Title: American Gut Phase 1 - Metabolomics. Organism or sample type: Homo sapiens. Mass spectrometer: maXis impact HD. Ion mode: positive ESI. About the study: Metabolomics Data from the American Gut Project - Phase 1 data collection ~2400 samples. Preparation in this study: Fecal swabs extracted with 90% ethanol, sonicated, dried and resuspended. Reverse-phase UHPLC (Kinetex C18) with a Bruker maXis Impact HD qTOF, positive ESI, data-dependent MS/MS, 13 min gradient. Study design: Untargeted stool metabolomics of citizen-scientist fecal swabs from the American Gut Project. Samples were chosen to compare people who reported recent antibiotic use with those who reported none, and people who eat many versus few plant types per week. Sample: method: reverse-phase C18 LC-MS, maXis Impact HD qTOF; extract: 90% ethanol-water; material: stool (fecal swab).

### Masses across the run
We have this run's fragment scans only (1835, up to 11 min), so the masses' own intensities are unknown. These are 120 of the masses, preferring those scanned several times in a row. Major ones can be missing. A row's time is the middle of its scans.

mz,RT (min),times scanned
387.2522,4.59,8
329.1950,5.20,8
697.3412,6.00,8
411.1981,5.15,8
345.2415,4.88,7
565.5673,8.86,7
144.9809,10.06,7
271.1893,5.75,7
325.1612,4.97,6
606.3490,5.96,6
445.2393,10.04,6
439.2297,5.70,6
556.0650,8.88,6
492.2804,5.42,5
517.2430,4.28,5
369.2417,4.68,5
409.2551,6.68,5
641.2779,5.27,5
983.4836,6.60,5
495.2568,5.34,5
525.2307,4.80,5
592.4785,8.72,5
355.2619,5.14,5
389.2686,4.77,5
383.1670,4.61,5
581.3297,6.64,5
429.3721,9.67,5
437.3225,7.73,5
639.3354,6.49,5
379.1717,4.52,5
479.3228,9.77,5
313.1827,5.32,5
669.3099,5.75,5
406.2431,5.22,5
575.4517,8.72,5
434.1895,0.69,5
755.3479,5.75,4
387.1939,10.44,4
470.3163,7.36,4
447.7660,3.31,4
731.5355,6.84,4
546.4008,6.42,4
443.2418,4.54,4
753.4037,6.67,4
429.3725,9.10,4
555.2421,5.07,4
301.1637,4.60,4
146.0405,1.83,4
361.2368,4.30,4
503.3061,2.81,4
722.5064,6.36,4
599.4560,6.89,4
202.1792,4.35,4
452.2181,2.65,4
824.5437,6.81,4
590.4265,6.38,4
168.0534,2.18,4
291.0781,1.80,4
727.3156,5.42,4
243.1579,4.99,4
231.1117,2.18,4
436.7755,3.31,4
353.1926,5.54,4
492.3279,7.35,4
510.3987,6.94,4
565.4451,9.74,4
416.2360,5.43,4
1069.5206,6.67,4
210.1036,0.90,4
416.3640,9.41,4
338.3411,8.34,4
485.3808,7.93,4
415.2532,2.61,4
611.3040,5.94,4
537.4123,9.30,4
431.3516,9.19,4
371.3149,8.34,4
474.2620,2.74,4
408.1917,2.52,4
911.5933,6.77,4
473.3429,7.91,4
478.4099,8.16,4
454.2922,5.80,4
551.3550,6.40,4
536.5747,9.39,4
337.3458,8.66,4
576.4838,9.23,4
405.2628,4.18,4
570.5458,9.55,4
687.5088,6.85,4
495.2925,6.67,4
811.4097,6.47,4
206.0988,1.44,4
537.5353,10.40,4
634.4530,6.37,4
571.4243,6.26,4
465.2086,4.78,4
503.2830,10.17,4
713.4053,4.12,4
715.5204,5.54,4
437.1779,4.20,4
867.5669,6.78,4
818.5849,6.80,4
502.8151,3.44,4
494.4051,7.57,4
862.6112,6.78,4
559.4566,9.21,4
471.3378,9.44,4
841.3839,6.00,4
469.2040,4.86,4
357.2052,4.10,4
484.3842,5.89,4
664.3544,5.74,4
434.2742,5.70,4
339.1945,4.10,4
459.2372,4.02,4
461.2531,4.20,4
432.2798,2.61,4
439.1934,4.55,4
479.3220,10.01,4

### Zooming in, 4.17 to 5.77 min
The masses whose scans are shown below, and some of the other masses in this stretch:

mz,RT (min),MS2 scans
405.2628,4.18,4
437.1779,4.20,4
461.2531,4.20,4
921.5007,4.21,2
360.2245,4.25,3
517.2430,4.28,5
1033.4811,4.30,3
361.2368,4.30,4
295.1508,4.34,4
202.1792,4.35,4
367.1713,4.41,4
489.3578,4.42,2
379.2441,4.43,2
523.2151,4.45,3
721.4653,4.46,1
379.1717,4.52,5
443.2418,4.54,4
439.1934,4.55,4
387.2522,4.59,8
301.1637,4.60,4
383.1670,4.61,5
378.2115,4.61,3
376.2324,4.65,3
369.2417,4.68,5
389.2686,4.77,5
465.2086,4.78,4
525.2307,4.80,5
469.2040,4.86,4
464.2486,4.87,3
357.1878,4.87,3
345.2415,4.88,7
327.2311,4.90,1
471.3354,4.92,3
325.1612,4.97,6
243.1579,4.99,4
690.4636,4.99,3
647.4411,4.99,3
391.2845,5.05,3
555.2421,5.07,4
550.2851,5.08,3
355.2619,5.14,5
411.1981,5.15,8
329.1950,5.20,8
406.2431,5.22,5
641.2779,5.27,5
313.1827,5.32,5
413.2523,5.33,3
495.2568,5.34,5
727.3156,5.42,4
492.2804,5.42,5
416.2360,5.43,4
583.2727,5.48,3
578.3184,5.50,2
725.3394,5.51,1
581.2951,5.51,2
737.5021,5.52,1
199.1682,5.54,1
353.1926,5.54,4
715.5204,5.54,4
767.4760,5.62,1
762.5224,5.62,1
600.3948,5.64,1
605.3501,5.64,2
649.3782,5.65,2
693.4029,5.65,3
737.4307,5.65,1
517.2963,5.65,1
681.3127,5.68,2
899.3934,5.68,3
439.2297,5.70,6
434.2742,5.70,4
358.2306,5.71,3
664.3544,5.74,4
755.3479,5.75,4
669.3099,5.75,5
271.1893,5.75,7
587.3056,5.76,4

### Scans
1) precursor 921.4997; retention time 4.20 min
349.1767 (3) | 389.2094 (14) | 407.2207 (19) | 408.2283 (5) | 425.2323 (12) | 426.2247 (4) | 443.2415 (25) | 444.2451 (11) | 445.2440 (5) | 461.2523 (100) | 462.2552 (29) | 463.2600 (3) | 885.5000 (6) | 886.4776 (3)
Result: Tentative composition C52H73O14+. A better scan would help confirm this.
Annotated peaks:
- 389.2094 = C26H29O3+
- 407.2207 = C26H31O4+
- 425.2323 = C26H33O5+
- 443.2415 = C26H35O6+
- 461.2523 = C26H37O7+

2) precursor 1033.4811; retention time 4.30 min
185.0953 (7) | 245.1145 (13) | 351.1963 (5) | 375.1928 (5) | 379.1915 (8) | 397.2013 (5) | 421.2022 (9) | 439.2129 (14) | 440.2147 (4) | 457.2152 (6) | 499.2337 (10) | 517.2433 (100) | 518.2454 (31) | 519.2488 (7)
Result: Composition C56H73O18+; not identified further.
Annotated peaks:
- 185.0953 = C13H13O+
- 351.1963 = C23H27O3+
- 375.1928 = C25H27O3+
- 379.1915 = C24H27O4+
- 397.2013 = C24H29O5+
- 421.2022 = C26H29O5+
- 439.2129 = C26H31O6+
- 457.2152 = C33H29O2+
- 499.2337 = C28H35O8+
- 517.2433 = C28H37O9+

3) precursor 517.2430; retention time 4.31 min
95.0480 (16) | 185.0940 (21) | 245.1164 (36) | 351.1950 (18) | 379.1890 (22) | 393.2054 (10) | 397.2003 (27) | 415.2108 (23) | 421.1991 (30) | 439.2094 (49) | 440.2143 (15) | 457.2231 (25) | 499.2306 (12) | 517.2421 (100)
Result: Ion C28H37O9+, likely [M+H]+ of C28H36O9; structure open.
Annotated peaks:
- 95.0480 = C6H7O+
- 245.1164 = C15H17O3+
- 351.1950 = C23H27O3+ (C5H10O6 lost)
- 379.1890 = C24H27O4+ (C4H10O5 lost)
- 393.2054 = C25H29O4+ (C3H8O5 lost)
- 397.2003 = C24H29O5+ (C4H8O4 lost)
- 415.2108 = C24H31O6+ (C4H6O3 lost)
- 421.1991 = C26H29O5+
- 439.2094 = C26H31O6+ (C2H6O3 lost)
- 457.2231 = C26H33O7+ (C2H4O2 lost)
- 499.2306 = C28H35O8+ (H2O lost)
- 517.2421 = C28H37O9+ (precursor)

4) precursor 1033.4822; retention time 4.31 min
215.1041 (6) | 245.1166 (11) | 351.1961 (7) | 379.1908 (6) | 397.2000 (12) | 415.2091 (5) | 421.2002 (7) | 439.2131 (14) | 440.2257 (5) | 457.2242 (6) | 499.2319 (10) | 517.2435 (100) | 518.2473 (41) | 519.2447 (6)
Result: Appears at about the same time as scan 3, and the two masses fit one molecule, C28H36O9, as [M+H]+ there and [2M+H]+ here. That would make the ion C56H73O18+.
Annotated peaks:
- 245.1166 = C15H17O3+
- 351.1961 = C23H27O3+
- 379.1908 = C24H27O4+
- 397.2000 = C24H29O5+
- 415.2091 = C24H31O6+
- 421.2002 = C26H29O5+
- 439.2131 = C26H31O6+
- 457.2242 = C19H37O12+
- 499.2319 = C28H35O8+
- 517.2435 = C28H37O9+
- 519.2447 = C24H39O12+

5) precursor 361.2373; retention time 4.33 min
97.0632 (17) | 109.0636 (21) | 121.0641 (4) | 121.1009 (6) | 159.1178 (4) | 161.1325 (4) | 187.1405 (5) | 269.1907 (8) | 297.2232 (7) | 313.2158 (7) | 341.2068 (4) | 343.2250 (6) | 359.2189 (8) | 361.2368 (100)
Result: Ion C22H33O4+, likely [M+H]+ of C22H32O4; structure open.
Ranked candidates for C22H32O4 [M+H]+:
- 9alpha-hydroxy-3-oxo-23,24-bisnorchol-4-en-22-oate, CC(C(=O)O)C1CCC2C3CCC4=CC(=O)CCC4(C)C3(O)CCC12C: 6%
- CC1CC2C3CCC4=CC(=O)CCC4(C)C3CCC2(C)C1C(O)C(=O)O: 5%
- something else: 89%
Annotated peaks:
- 109.0636 = C7H9O+
- 121.0641 = C8H9O+
- 121.1009 = C9H13+
- 161.1325 = C12H17+
- 269.1907 = C19H25O+ (C3H8O3 lost)
- 313.2158 = C21H29O2+ (CH4O2 lost)
- 343.2250 = C22H31O3+ (H2O lost)
- 361.2368 = C22H33O4+ (precursor)

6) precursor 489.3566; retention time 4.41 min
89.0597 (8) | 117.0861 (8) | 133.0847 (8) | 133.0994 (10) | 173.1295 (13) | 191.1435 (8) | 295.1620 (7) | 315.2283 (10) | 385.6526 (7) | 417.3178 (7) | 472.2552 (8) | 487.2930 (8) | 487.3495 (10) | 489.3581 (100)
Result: Tentative composition C30H49O5+.

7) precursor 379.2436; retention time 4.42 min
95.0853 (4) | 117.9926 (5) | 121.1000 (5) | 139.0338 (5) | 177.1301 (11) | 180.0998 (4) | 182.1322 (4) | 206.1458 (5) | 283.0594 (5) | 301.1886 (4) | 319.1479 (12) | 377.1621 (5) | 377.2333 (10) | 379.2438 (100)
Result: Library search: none. No formula scored well. Low-mass fragments fit 95.0853 C7H11+.

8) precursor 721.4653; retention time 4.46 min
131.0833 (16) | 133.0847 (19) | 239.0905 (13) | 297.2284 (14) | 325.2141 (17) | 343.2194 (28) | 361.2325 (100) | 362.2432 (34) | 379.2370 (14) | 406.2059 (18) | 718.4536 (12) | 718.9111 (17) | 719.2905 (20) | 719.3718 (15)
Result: Tentative composition C44H65O8+. A better scan would help confirm this. Much of the strong signal is not assigned to this ion.

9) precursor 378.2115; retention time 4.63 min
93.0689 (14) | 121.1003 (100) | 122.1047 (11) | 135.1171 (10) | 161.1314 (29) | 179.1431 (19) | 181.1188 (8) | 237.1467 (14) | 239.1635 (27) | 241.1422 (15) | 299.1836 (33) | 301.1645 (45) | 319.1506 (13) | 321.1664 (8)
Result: Ion C17H32NO8+, likely [M+NH4]+ of C17H28O8; structure open. Likely class: Carboxylic acids and derivatives.
Ranked candidates for C17H28O8 [M+NH4]+:
- [5-acetyloxy-3,3-bis(2-acetyloxyethyl)pentyl] acetate, CC(=O)OCCC(CCOC(C)=O)(CCOC(C)=O)CCOC(C)=O: 14%
- 4,6,8-triacetyloxynonan-2-yl acetate, CC(=O)OC(C)CC(CC(CC(C)OC(C)=O)OC(C)=O)OC(C)=O: 11%
- [(2R,3R,4R,5S)-3,4,5-triacetyloxynonan-2-yl] acetate, CCCCC(OC(C)=O)C(OC(C)=O)C(OC(C)=O)C(C)OC(C)=O: 6%
- CC(=O)OCC(CCCCCC(COC(C)=O)OC(C)=O)OC(C)=O (in silico): 3%
- something else: 66%
Annotated peaks:
- 93.0689 = C7H9+
- 121.1003 = C9H13+
- 135.1171 = C10H15+
- 161.1314 = C12H17+
- 179.1431 = C12H19O+ (C5H13NO7 lost)
- 237.1467 = C14H21O3+
- 239.1635 = C14H23O3+ (C3H9NO5 lost)
- 241.1422 = C13H21O4+ (C4H11NO4 lost)
- 299.1836 = C16H27O5+ (CH5NO3 lost)
- 301.1645 = C15H25O6+ (C2H7NO2 lost)

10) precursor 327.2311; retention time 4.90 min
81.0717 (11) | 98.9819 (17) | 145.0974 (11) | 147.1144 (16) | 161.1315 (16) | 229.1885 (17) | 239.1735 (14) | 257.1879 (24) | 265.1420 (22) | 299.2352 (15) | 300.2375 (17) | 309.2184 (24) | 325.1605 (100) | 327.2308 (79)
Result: Composition C22H31O2+; not identified further. Another ion of the same compound would help confirm this.

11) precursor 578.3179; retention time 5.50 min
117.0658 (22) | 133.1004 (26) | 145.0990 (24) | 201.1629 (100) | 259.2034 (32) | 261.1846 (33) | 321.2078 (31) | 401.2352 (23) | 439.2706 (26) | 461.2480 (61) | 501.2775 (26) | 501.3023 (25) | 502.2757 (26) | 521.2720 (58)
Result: Tentative composition C27H48NO12+. A better scan would help confirm this.
Annotated peaks:
- 133.1004 = C10H13+
- 201.1629 = C15H21+
- 261.1846 = C17H25O2+
- 401.2352 = C17H37O10+ (C10H11NO2 lost)
- 439.2706 = C24H39O7+ (C3H9NO5 lost)
- 501.3023 = C26H45O9+ (CH3NO3 lost)
- 502.2757 = C25H42O10+•

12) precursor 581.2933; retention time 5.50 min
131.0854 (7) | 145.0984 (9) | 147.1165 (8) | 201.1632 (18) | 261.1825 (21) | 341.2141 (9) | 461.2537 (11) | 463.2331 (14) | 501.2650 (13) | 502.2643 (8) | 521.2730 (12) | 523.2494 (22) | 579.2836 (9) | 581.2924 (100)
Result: Tentative composition C28H46NaO11+.
Annotated peaks:
- 131.0854 = C10H11+
- 147.1165 = C11H15+
- 201.1632 = C15H21+
- 261.1825 = C15H26NaO2+
- 461.2537 = C26H37O7+
- 463.2331 = C25H35O8+
- 501.2650 = C23H42NaO10+ (C5H4O lost)
- 523.2494 = C25H40NaO10+ (C3H6O lost)
- 581.2924 = C28H46NaO11+ (precursor)

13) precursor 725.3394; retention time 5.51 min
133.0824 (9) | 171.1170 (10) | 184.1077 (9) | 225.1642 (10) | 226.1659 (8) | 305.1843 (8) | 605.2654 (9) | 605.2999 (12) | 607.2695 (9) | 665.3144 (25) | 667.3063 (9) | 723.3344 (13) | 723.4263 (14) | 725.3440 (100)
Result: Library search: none. No formula scored well. Precursor loses C2H4O2 to 665.3144. Low-mass fragments fit 171.1170 C13H15+.

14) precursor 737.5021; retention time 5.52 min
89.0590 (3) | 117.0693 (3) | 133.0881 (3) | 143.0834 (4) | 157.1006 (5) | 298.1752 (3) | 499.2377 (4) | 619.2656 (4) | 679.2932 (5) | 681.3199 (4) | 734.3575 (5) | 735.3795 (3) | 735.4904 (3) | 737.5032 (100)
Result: Tentative composition C36H74NaO13+. Another ion of the same compound would help confirm this.

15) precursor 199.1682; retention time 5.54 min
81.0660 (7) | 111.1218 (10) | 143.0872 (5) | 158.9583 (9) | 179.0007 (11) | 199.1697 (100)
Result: Composition C12H23O2+; not identified further. A better scan would help confirm this.

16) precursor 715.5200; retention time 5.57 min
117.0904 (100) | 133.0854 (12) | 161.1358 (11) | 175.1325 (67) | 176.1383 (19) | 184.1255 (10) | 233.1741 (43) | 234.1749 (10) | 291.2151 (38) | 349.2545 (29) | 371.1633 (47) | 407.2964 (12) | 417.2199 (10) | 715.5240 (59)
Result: [M+H]+ of C36H74O13, probably PPG (12), CC(O)COC(C)COC(C)COC(C)COC(C)COC(C)COC(C)COC(C)COC(C)COC(C)COC(C)COC(C)CO. Likely class: Organooxygen compounds.
Ranked candidates for C36H74O13 [M+H]+:
- PPG (12), CC(O)COC(C)COC(C)COC(C)COC(C)COC(C)COC(C)COC(C)COC(C)COC(C)COC(C)COC(C)CO: 83%
- something else: 17%
Annotated peaks:
- 117.0904 = C6H13O2+
- 133.0854 = C6H13O3+
- 175.1325 = C9H19O3+
- 233.1741 = C12H25O4+
- 291.2151 = C15H31O5+
- 715.5240 = C36H75O13+ (precursor)

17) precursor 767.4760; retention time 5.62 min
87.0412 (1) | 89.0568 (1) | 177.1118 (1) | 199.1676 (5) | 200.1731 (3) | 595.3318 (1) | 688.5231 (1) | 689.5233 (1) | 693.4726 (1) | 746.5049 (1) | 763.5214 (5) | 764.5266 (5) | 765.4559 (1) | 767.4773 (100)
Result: Tentative composition C36H72NaO15+.

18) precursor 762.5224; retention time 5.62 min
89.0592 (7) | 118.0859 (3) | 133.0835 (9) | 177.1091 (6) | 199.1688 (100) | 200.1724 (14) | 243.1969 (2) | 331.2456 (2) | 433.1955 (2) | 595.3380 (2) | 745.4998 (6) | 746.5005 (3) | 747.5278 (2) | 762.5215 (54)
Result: Tentatively CCCCCCCCCC(=O)OCCOCCOCCOCCOCCOCCOCCOCCOCCOCCOCCOCCOCCO (C36H72O15, [M+NH4]+). Another ion of the same compound would help confirm this.
Annotated peaks:
- 89.0592 = C4H9O2+
- 199.1688 = C12H23O2+
- 762.5215 = C36H76NO15+ (precursor)

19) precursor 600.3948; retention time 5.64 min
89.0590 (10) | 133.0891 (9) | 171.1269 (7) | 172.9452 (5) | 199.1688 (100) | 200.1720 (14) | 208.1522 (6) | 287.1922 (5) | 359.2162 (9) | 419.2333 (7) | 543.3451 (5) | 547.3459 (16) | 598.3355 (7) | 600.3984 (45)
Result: Tentative composition C28H58NO12+.
Annotated peaks:
- 89.0590 = C4H9O2+
- 199.1688 = C12H23O2+
- 547.3459 = C28H51O10+ (2 H2O + NH3 lost)
- 600.3984 = C28H58NO12+ (precursor)

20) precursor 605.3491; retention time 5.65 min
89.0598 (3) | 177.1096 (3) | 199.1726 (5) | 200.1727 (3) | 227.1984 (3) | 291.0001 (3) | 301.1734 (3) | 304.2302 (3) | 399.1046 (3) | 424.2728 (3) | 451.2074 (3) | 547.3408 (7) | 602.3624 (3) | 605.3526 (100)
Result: Composition C28H54NaO12+; not identified further. A better scan would help confirm this.

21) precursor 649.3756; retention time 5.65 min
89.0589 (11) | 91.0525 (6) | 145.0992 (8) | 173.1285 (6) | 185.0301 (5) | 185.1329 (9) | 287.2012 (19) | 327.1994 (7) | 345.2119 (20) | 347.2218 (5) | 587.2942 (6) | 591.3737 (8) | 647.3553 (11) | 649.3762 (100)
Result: Tentative composition C30H58NaO13+. A better scan would help confirm this.

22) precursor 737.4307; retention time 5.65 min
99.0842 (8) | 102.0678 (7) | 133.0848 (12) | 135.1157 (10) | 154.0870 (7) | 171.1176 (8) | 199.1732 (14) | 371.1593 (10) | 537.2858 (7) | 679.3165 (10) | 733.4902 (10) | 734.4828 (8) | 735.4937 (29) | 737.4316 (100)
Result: Composition C34H66NaO15+; not identified further. Another ion of the same compound would help confirm this.

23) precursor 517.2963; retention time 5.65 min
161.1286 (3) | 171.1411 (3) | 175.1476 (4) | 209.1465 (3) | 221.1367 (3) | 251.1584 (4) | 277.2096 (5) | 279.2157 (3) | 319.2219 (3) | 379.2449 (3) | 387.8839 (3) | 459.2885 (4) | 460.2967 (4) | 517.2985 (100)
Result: Tentative composition C24H46NaO10+. Another ion of the same compound would help confirm this.

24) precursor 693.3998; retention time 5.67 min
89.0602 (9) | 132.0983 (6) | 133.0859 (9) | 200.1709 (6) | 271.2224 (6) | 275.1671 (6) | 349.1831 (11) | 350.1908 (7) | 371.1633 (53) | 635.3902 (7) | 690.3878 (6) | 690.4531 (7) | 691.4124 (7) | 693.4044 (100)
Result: Tentative composition C32H62NaO14+. Another ion of the same compound would help confirm this.

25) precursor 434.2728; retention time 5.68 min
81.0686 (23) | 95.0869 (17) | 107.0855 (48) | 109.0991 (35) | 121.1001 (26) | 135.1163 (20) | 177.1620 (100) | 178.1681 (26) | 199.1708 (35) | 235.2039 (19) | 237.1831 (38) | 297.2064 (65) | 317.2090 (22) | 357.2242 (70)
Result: Ion C21H40NO8+, likely [M+NH4]+ of C21H36O8; structure open. A better scan would help confirm this.
Annotated peaks:
- 107.0855 = C8H11+
- 121.1001 = C9H13+
- 135.1163 = C10H15+
- 235.2039 = C16H27O+ (C5H13NO7 lost)
- 237.1831 = C15H25O2+ (C6H15NO6 lost)
- 297.2064 = C17H29O4+ (C4H11NO4 lost)
- 317.2090 = C20H29O3+
- 357.2242 = C19H33O6+ (C2H7NO2 lost)

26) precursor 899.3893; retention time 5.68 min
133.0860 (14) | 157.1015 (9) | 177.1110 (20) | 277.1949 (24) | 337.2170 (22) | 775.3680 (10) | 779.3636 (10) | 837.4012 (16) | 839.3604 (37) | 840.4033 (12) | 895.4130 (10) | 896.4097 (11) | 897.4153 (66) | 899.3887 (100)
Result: Tentative composition C41H64NaO20+. A better scan would help confirm this.

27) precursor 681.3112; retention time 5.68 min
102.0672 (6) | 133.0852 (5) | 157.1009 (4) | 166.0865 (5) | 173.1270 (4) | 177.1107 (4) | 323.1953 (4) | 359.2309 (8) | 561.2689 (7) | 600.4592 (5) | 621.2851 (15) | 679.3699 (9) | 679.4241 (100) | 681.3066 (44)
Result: Tentative composition C32H50NaO14+. A better scan would help confirm this. Much of the strong signal is not assigned to this ion.

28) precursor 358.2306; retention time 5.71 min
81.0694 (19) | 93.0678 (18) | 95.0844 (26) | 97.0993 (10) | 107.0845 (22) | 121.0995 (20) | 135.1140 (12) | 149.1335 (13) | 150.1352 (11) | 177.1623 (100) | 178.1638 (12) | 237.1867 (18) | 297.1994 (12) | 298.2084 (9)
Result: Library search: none. No formula scored well. Low-mass fragments fit 107.0845 C8H11+, 81.0694 C6H9+.

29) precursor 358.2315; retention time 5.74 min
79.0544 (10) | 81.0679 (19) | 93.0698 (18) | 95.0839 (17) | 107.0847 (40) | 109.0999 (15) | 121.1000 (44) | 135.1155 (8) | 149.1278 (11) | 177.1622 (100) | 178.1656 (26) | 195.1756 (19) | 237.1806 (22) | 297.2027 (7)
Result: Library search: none. No formula scored well. Low-mass fragments fit 149.1278 C6H17N2O2+, 107.0847 C8H11+, 93.0698 C7H9+, 79.0544 C6H7+.

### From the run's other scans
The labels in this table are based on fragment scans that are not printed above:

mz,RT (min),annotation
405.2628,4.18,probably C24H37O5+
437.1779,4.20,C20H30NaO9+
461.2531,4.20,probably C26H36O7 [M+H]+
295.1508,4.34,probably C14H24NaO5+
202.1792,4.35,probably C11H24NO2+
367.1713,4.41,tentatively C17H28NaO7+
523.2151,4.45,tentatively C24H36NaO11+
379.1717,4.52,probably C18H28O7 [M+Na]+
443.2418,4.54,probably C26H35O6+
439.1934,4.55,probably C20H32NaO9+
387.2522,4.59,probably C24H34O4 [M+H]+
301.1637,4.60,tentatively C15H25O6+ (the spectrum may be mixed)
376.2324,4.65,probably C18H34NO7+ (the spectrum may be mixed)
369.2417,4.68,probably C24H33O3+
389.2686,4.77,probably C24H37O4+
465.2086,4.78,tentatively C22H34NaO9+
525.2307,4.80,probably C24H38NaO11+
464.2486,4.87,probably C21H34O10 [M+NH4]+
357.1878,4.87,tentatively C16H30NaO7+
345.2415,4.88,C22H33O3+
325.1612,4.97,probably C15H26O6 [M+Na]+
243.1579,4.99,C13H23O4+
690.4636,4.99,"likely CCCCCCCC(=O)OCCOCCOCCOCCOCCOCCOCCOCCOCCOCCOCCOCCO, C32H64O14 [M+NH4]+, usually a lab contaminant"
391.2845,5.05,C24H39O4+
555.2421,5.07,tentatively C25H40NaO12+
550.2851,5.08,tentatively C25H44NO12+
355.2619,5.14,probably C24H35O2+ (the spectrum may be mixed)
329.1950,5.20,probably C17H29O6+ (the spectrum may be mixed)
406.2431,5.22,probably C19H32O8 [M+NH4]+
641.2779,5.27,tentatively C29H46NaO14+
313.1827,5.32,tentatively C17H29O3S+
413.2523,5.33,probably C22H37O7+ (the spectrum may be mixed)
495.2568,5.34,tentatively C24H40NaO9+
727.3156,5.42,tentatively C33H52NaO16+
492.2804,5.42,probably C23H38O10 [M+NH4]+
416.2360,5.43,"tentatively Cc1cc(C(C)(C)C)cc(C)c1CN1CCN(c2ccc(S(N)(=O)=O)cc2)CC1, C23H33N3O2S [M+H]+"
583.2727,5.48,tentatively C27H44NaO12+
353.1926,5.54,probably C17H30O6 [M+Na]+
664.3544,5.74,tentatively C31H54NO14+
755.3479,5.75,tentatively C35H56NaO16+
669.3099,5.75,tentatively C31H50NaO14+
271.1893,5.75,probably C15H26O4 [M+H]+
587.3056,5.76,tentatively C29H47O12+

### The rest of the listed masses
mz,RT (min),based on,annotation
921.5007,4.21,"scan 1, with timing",probably [2M+H]+ of the molecule that gives 461.2531 (C26H36O7)
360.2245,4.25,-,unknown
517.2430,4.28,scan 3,probably C28H36O9 [M+H]+
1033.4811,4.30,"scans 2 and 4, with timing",probably [2M+H]+ of the molecule that gives 517.2430 (C28H36O9)
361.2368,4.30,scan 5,probably C22H32O4 [M+H]+
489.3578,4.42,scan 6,tentatively C30H49O5+
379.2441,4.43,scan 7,unknown
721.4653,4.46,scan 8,tentatively C44H65O8+ (the spectrum may be mixed)
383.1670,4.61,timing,probably [M+Na]+ of the molecule that gives 378.2115 (C17H28O8)
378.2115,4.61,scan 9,probably C17H28O8 [M+NH4]+
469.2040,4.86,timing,probably [M+Na]+ of the molecule that gives 464.2486 (C21H34O10)
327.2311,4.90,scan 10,probably C22H31O2+
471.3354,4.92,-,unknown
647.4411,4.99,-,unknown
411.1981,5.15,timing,probably [M+Na]+ of the molecule that gives 406.2431 (C19H32O8)
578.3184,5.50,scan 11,tentatively C27H48NO12+
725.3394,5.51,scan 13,unknown
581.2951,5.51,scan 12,tentatively C28H46NaO11+
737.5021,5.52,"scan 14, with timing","probably [M+Na]+ of the molecule that gives 715.5204 (likely PPG (12)), usually a lab contaminant"
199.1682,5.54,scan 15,probably C12H23O2+
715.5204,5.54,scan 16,"likely PPG (12), C36H74O13 [M+H]+, usually a lab contaminant"
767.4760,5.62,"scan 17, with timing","probably [M+Na]+ of the molecule that gives 762.5224 (C36H72O15), usually a lab contaminant"
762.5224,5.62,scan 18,"tentatively CCCCCCCCCC(=O)OCCOCCOCCOCCOCCOCCOCCOCCOCCOCCOCCOCCOCCO, C36H72O15 [M+NH4]+, usually a lab contaminant"
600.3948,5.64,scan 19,tentatively C28H58NO12+
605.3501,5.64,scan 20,"probably C28H54NaO12+, in a PEG-type series, so probably a contaminant"
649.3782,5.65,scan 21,"tentatively C30H58NaO13+, in a PEG-type series, so probably a contaminant"
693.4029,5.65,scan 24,"tentatively C32H62NaO14+, in a PEG-type series, so probably a contaminant"
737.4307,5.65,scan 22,"probably C34H66NaO15+, in a PEG-type series, so probably a contaminant"
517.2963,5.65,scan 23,tentatively C24H46NaO10+
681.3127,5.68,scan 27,tentatively C32H50NaO14+ (the spectrum may be mixed)
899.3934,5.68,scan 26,tentatively C41H64NaO20+
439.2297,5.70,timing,probably [M+Na]+ of the molecule that gives 434.2742 (C21H36O8)
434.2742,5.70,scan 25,probably C21H36O8 [M+NH4]+
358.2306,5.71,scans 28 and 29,unknown

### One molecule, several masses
- At 4.20 min, 2 masses probably come from one molecule, C26H36O7: 461.2531 [M+H]+ and 921.5007 [2M+H]+.
- At 4.28 min, 2 masses probably come from one molecule, C28H36O9: 517.2430 [M+H]+ and 1033.4811 [2M+H]+.
- At 4.61 min, 2 masses probably come from one molecule, C17H28O8: 378.2115 [M+NH4]+ and 383.1670 [M+Na]+.
- At 4.87 min, 2 masses probably come from one molecule, C21H34O10: 464.2486 [M+NH4]+ and 469.2040 [M+Na]+.
- At 5.22 min, 2 masses probably come from one molecule, C19H32O8: 406.2431 [M+NH4]+ and 411.1981 [M+Na]+.
- At 5.54 min, 2 masses probably come from one molecule, likely PPG (12) (C36H74O13), usually a lab contaminant: 715.5204 [M+H]+ and 737.5021 [M+Na]+.
- At 5.62 min, 2 masses probably come from one molecule, tentatively CCCCCCCCCC(=O)OCCOCCOCCOCCOCCOCCOCCOCCOCCOCCOCCOCCOCCO (C36H72O15), usually a lab contaminant: 762.5224 [M+NH4]+ and 767.4760 [M+Na]+.
- At 5.70 min, 2 masses probably come from one molecule, C21H36O8: 434.2742 [M+NH4]+ and 439.2297 [M+Na]+.